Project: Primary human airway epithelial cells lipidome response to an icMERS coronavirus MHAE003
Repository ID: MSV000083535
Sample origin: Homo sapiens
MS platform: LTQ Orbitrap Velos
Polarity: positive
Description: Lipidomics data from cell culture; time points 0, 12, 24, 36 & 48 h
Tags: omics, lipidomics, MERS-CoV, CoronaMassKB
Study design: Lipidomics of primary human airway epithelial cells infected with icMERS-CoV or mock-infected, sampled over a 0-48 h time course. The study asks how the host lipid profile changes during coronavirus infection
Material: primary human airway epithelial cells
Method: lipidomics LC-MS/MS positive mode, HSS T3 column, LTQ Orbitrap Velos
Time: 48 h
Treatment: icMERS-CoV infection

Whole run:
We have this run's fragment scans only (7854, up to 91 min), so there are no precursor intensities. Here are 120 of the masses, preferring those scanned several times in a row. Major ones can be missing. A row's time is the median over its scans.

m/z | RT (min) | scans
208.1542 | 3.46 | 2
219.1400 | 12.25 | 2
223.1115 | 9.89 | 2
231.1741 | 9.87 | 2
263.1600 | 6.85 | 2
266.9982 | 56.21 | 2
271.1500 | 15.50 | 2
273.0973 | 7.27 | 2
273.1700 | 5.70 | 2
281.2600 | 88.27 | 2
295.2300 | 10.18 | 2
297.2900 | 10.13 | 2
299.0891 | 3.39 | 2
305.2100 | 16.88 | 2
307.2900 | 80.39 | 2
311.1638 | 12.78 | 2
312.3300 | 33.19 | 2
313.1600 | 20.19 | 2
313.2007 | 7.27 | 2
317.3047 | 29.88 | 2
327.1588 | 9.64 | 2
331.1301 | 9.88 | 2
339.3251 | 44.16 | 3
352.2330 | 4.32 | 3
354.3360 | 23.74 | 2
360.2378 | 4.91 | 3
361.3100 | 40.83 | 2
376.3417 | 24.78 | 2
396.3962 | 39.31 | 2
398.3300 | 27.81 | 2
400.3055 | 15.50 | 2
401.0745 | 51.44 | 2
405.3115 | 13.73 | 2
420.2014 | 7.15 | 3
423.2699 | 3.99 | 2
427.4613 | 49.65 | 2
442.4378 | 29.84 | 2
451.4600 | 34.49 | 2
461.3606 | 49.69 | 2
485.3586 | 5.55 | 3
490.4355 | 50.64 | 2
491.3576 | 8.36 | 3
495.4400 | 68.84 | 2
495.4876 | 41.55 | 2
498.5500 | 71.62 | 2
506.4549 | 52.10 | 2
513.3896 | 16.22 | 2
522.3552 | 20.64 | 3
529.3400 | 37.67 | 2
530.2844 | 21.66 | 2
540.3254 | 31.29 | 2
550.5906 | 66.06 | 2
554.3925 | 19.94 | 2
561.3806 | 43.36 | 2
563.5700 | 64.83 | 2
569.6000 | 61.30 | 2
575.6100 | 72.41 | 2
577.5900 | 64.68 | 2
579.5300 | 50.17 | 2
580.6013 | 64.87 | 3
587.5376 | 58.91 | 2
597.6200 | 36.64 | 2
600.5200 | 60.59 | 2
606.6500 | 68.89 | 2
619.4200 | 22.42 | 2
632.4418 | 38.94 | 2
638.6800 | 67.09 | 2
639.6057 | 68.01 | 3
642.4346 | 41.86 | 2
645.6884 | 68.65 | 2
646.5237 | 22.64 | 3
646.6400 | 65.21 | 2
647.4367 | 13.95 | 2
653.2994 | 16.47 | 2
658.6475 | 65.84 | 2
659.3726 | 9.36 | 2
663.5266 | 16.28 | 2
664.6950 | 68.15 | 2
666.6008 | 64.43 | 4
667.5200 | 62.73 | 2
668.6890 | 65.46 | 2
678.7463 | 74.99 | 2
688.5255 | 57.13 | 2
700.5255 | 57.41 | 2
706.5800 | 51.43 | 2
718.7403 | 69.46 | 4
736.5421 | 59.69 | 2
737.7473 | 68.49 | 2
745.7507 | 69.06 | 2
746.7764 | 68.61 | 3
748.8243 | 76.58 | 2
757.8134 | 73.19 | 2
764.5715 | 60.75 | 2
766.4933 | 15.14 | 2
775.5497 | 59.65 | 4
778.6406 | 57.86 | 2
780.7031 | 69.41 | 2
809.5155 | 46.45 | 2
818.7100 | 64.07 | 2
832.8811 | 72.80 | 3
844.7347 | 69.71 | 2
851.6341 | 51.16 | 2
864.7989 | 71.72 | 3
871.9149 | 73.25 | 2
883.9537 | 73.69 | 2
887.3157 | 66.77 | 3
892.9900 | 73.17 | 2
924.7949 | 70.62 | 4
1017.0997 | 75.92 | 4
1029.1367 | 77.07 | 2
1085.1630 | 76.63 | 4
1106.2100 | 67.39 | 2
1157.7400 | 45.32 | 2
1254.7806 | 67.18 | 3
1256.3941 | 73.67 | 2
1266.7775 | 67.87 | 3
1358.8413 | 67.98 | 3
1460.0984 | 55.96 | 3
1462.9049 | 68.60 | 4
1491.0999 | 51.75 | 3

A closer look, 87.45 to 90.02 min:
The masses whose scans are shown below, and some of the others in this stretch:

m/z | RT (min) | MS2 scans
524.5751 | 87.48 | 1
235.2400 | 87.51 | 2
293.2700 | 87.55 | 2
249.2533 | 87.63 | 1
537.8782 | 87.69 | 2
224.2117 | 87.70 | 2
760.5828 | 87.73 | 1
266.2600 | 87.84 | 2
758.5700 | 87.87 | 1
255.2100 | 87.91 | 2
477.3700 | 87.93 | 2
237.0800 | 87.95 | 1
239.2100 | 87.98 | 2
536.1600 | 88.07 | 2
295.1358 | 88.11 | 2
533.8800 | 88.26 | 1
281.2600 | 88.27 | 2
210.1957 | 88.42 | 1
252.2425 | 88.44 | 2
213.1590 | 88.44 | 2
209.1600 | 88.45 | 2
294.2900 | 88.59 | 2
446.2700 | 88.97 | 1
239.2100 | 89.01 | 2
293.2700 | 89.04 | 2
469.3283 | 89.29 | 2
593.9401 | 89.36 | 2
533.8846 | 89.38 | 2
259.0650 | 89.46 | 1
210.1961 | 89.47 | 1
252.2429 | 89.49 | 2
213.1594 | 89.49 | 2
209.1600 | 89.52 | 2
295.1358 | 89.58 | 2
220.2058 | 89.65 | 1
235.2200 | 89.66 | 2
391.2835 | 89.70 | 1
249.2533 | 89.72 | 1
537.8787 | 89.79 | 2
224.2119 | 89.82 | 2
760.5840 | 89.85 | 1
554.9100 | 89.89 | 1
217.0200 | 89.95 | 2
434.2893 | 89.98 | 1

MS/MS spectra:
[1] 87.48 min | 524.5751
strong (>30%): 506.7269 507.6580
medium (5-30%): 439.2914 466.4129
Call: Ion formula probably C35H74NO+.

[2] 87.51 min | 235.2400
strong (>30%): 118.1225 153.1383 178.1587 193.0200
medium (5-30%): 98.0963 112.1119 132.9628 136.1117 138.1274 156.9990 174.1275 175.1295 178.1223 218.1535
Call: The ion at 118.1225 would be the monomer if this is a proton-bound dimer.

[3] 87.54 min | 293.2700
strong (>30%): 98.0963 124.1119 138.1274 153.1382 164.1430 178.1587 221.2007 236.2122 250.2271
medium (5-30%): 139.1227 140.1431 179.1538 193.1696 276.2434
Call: Ion C17H33N4+, likely [M+H]+ of C17H32N4; structure open. Estimated probability 0.94.
Peaks:
  m/z 276.2434 C17H30N3+
  m/z 250.2271 C15H28N3+
  m/z 236.2122 C14H26N3+
  m/z 221.2007 C14H25N2+
  m/z 193.1696 C12H21N2+
  m/z 179.1538 C11H19N2+
  m/z 178.1587 C12H20N+
  m/z 164.1430 C11H18N+
  m/z 153.1382 C9H17N2+
  m/z 140.1431 C9H18N+
  m/z 139.1227 C8H15N2+
  m/z 138.1274 C9H16N+
  m/z 124.1119 C8H14N+
  m/z 98.0963 C6H12N+

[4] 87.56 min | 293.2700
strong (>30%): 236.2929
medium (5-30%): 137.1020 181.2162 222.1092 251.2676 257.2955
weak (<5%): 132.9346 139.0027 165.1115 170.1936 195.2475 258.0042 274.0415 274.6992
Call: The ion is C17H33N4+. A better scan would help confirm this. Much of the strong signal is not assigned to this ion.

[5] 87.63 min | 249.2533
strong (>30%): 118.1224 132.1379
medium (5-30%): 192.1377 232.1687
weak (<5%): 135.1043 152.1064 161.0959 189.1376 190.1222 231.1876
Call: Small ions: 132.1379 C7H18NO+, 118.1224 C6H16NO+.

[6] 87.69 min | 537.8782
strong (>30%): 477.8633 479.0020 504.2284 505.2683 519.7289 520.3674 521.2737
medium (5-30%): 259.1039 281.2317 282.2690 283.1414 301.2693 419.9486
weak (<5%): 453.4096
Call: Reads as inorganic or metal-containing ion. A better scan would help confirm this. Estimated probability 0.78.

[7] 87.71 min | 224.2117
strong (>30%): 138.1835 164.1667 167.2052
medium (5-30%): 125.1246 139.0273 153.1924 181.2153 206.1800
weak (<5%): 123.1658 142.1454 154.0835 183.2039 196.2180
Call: The ion is C13H26N3+. A better scan would help confirm this. Much of the strong signal is not assigned to this ion.

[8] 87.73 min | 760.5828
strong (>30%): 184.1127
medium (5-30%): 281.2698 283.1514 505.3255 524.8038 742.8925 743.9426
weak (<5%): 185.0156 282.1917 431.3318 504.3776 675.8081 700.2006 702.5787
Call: The ion is C42H83NO8P+. Estimated probability 0.92. Likely class: Glycerophospholipids.
Peaks:
  m/z 505.3255 C26H50O7P+
  m/z 184.1127 C13H14N+

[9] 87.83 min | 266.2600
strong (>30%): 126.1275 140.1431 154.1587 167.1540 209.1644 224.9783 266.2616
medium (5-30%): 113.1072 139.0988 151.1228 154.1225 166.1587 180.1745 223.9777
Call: Small ions: 167.1540 C10H19N2+, 166.1587 C11H20N+, 154.1587 C10H20N+, 151.1228 C9H15N2+, 140.1431 C9H18N+, 126.1275 C8H16N+, 113.1072 C6H13N2+.

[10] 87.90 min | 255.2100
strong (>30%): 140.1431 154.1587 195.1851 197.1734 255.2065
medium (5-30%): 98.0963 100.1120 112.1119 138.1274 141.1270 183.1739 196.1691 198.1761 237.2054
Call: Not annotated.

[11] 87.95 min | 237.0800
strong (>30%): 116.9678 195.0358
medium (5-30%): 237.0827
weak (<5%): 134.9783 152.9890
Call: Reads as inorganic or metal-containing ion. Estimated probability 0.93.

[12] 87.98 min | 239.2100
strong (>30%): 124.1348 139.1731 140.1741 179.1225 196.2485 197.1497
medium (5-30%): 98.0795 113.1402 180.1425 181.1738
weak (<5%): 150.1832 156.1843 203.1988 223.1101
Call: The ion is C14H27N2O+. A better scan would help confirm this. Much of the strong signal is not assigned to this ion.

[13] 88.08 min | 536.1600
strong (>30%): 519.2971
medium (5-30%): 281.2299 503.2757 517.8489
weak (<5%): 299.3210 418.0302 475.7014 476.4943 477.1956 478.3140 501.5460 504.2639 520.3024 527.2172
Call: Reads as siloxane background ion. A better scan would help confirm this. Estimated probability 0.93.

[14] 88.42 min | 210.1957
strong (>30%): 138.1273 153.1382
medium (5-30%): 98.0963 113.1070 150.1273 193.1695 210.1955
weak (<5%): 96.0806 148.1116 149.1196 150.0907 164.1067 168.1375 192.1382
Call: Ion C12H24N3+, likely [M+H]+ of C12H23N3; structure open. Estimated probability 0.85.
Peaks:
  m/z 210.1955 C12H24N3+ precursor
  m/z 193.1695 C12H21N2+
  m/z 153.1382 C9H17N2+
  m/z 150.1273 C10H16N+
  m/z 138.1273 C9H16N+
  m/z 113.1070 C6H13N2+
  m/z 98.0963 C6H12N+
  m/z 96.0806 C6H10N+

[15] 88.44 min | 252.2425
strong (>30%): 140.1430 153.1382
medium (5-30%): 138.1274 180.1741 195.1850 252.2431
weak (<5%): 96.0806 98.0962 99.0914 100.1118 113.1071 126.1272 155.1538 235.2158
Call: Ion C15H30N3+, likely [M+H]+ of C15H29N3; structure open. Estimated probability 0.98.
Peaks:
  m/z 252.2431 C15H30N3+ precursor
  m/z 195.1850 C12H23N2+
  m/z 180.1741 C12H22N+
  m/z 155.1538 C9H19N2+
  m/z 153.1382 C9H17N2+
  m/z 140.1430 C9H18N+
  m/z 138.1274 C9H16N+

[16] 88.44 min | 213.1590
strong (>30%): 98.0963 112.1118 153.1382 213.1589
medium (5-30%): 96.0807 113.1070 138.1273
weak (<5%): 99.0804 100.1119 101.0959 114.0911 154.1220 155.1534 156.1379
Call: Ion C11H21N2O2+, likely [M+H]+ of C11H20N2O2; structure open. Estimated probability 0.90.
Peaks:
  m/z 213.1589 C11H21N2O2+ precursor
  m/z 153.1382 C9H17N2+
  m/z 138.1273 C9H16N+
  m/z 113.1070 C6H13N2+
  m/z 112.1118 C7H14N+
  m/z 98.0963 C6H12N+
  m/z 96.0807 C6H10N+

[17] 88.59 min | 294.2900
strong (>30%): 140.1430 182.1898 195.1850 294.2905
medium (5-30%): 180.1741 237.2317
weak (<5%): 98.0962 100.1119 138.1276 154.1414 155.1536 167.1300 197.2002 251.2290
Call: Ion C18H36N3+, likely [M+H]+ of C18H35N3; structure open. Estimated probability 0.87.
Peaks:
  m/z 294.2905 C18H36N3+ precursor
  m/z 237.2317 C15H29N2+
  m/z 197.2002 C12H25N2+
  m/z 195.1850 C12H23N2+
  m/z 182.1898 C12H24N+
  m/z 180.1741 C12H22N+
  m/z 140.1430 C9H18N+

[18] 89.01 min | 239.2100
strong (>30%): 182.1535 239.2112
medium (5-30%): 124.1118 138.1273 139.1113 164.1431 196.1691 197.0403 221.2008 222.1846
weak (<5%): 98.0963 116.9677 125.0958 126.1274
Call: The ion is C14H27N2O+. Estimated probability 0.95.
Peaks:
  m/z 239.2112 C14H27N2O+ precursor
  m/z 222.1846 C14H24NO+
  m/z 221.2008 C14H25N2+
  m/z 196.1691 C12H22NO+
  m/z 182.1535 C11H20NO+
  m/z 164.1431 C11H18N+
  m/z 139.1113 C9H15O+
  m/z 138.1273 C9H16N+
  m/z 126.1274 C8H16N+
  m/z 125.0958 C8H13O+
  m/z 124.1118 C8H14N+
  m/z 98.0963 C6H12N+

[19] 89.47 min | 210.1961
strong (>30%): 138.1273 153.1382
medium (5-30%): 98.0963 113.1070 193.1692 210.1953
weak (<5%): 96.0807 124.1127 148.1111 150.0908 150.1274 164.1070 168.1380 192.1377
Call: Ion C12H24N3+, likely [M+H]+ of C12H23N3; structure open. Estimated probability 0.85.
Peaks:
  m/z 210.1953 C12H24N3+ precursor
  m/z 193.1692 C12H21N2+
  m/z 153.1382 C9H17N2+
  m/z 150.1274 C10H16N+
  m/z 138.1273 C9H16N+
  m/z 113.1070 C6H13N2+
  m/z 98.0963 C6H12N+

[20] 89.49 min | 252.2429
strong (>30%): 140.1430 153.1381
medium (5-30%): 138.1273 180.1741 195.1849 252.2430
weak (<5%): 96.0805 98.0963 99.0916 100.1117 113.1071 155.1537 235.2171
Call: Ion C15H30N3+, likely [M+H]+ of C15H29N3; structure open. Estimated probability 0.98.
Peaks:
  m/z 252.2430 C15H30N3+ precursor
  m/z 195.1849 C12H23N2+
  m/z 180.1741 C12H22N+
  m/z 155.1537 C9H19N2+
  m/z 153.1381 C9H17N2+
  m/z 140.1430 C9H18N+
  m/z 138.1273 C9H16N+
  m/z 98.0963 C6H12N+

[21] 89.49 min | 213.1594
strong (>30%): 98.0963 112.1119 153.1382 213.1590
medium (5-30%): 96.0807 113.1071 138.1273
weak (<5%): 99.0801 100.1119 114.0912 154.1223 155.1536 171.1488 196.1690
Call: Ion C11H21N2O2+, likely [M+H]+ of C11H20N2O2; structure open. Estimated probability 0.90.
Peaks:
  m/z 213.1590 C11H21N2O2+ precursor
  m/z 153.1382 C9H17N2+
  m/z 138.1273 C9H16N+
  m/z 113.1071 C6H13N2+
  m/z 112.1119 C7H14N+
  m/z 98.0963 C6H12N+
  m/z 96.0807 C6H10N+

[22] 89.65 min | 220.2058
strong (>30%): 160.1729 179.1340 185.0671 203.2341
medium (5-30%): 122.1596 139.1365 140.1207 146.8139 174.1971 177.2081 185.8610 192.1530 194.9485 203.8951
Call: Unknown.

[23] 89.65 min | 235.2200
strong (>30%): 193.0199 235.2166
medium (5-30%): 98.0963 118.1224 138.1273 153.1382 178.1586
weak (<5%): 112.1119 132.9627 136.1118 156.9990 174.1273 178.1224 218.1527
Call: No annotation.

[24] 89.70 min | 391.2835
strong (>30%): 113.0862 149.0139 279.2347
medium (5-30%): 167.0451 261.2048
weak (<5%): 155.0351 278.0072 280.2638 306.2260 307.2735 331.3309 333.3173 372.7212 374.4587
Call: Ion formula probably C24H39O4+. A better scan would help confirm this. Much of the strong signal is not assigned to this ion.

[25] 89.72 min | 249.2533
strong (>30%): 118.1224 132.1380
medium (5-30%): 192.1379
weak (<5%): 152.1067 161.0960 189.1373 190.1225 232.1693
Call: Small ions: 132.1380 C7H18NO+, 118.1224 C6H16NO+.

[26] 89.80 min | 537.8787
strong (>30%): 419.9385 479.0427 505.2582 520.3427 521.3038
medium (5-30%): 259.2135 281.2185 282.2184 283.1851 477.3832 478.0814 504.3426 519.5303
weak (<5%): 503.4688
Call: Reads as inorganic or metal-containing ion. A better scan would help confirm this. Estimated probability 0.78.

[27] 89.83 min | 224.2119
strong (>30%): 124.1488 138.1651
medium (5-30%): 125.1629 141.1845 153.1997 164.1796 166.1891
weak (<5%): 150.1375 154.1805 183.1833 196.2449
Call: The ion is C13H26N3+. A better scan would help confirm this. Much of the strong signal is not assigned to this ion.

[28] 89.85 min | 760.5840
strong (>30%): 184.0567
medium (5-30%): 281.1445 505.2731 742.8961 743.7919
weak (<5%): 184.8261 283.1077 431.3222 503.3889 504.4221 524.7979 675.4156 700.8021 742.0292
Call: Ion formula probably C42H83NO8P+.

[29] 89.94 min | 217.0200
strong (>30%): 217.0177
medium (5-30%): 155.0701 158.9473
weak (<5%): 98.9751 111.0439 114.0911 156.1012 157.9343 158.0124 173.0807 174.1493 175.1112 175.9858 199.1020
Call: Unknown.

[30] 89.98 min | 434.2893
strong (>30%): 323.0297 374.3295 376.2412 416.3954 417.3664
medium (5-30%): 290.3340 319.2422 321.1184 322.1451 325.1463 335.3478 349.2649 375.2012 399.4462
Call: Ion formula probably C25H40NO5+. A better scan would help confirm this. Much of the strong signal is not assigned to this ion.

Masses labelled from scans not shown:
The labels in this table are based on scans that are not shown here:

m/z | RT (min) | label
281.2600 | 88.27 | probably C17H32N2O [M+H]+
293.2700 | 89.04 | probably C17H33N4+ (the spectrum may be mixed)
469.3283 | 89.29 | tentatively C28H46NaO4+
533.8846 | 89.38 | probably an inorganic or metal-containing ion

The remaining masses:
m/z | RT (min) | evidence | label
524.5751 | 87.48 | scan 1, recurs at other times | tentatively C35H74NO+ (perhaps background, or a peak's tail)
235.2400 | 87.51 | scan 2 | unassigned
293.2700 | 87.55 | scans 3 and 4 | probably C17H32N4 [M+H]+
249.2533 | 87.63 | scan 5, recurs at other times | unassigned (perhaps background, or a peak's tail)
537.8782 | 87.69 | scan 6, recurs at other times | probably an inorganic or metal-containing ion (perhaps background, or a peak's tail)
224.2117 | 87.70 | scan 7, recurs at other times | probably C13H26N3+ (the spectrum may be mixed) (perhaps background, or a peak's tail)
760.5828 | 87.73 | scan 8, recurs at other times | C42H83NO8P+ (perhaps background, or a peak's tail)
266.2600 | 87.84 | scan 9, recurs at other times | unassigned (perhaps background, or a peak's tail)
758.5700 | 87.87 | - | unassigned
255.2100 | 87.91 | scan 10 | unassigned
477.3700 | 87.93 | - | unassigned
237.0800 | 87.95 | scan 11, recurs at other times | probably an inorganic or metal-containing ion (perhaps background, or a peak's tail)
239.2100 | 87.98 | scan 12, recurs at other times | probably C14H27N2O+ (the spectrum may be mixed) (perhaps background, or a peak's tail)
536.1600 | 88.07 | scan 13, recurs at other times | probably a siloxane background ion (perhaps background, or a peak's tail)
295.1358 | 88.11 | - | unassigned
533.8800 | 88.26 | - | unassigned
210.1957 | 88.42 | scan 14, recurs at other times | probably C12H23N3 [M+H]+ (perhaps background, or a peak's tail)
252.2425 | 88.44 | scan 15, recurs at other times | probably C15H29N3 [M+H]+ (perhaps background, or a peak's tail)
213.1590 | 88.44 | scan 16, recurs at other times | probably C11H20N2O2 [M+H]+ (perhaps background, or a peak's tail)
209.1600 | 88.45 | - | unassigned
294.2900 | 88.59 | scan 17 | probably C18H35N3 [M+H]+
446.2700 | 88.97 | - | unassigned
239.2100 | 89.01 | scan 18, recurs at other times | C14H27N2O+ (perhaps background, or a peak's tail)
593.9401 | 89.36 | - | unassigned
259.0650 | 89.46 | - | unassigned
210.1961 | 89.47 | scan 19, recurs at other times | probably C12H23N3 [M+H]+ (perhaps background, or a peak's tail)
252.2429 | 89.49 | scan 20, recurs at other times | probably C15H29N3 [M+H]+ (perhaps background, or a peak's tail)
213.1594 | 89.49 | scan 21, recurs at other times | probably C11H20N2O2 [M+H]+ (perhaps background, or a peak's tail)
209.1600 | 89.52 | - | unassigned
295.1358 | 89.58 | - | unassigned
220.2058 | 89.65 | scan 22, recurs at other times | unassigned (perhaps background, or a peak's tail)
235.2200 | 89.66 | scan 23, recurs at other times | unassigned (perhaps background, or a peak's tail)
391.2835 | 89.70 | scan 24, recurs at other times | tentatively C24H39O4+ (the spectrum may be mixed) (perhaps background, or a peak's tail)
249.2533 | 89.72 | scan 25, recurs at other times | unassigned (perhaps background, or a peak's tail)
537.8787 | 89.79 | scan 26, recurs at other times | probably an inorganic or metal-containing ion (perhaps background, or a peak's tail)
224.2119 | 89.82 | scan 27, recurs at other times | probably C13H26N3+ (the spectrum may be mixed) (perhaps background, or a peak's tail)
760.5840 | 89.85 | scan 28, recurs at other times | tentatively C42H83NO8P+ (perhaps background, or a peak's tail)
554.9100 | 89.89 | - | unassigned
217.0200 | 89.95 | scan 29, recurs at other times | unassigned (perhaps background, or a peak's tail)
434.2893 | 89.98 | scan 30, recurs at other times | tentatively C25H40NO5+ (the spectrum may be mixed) (perhaps background, or a peak's tail)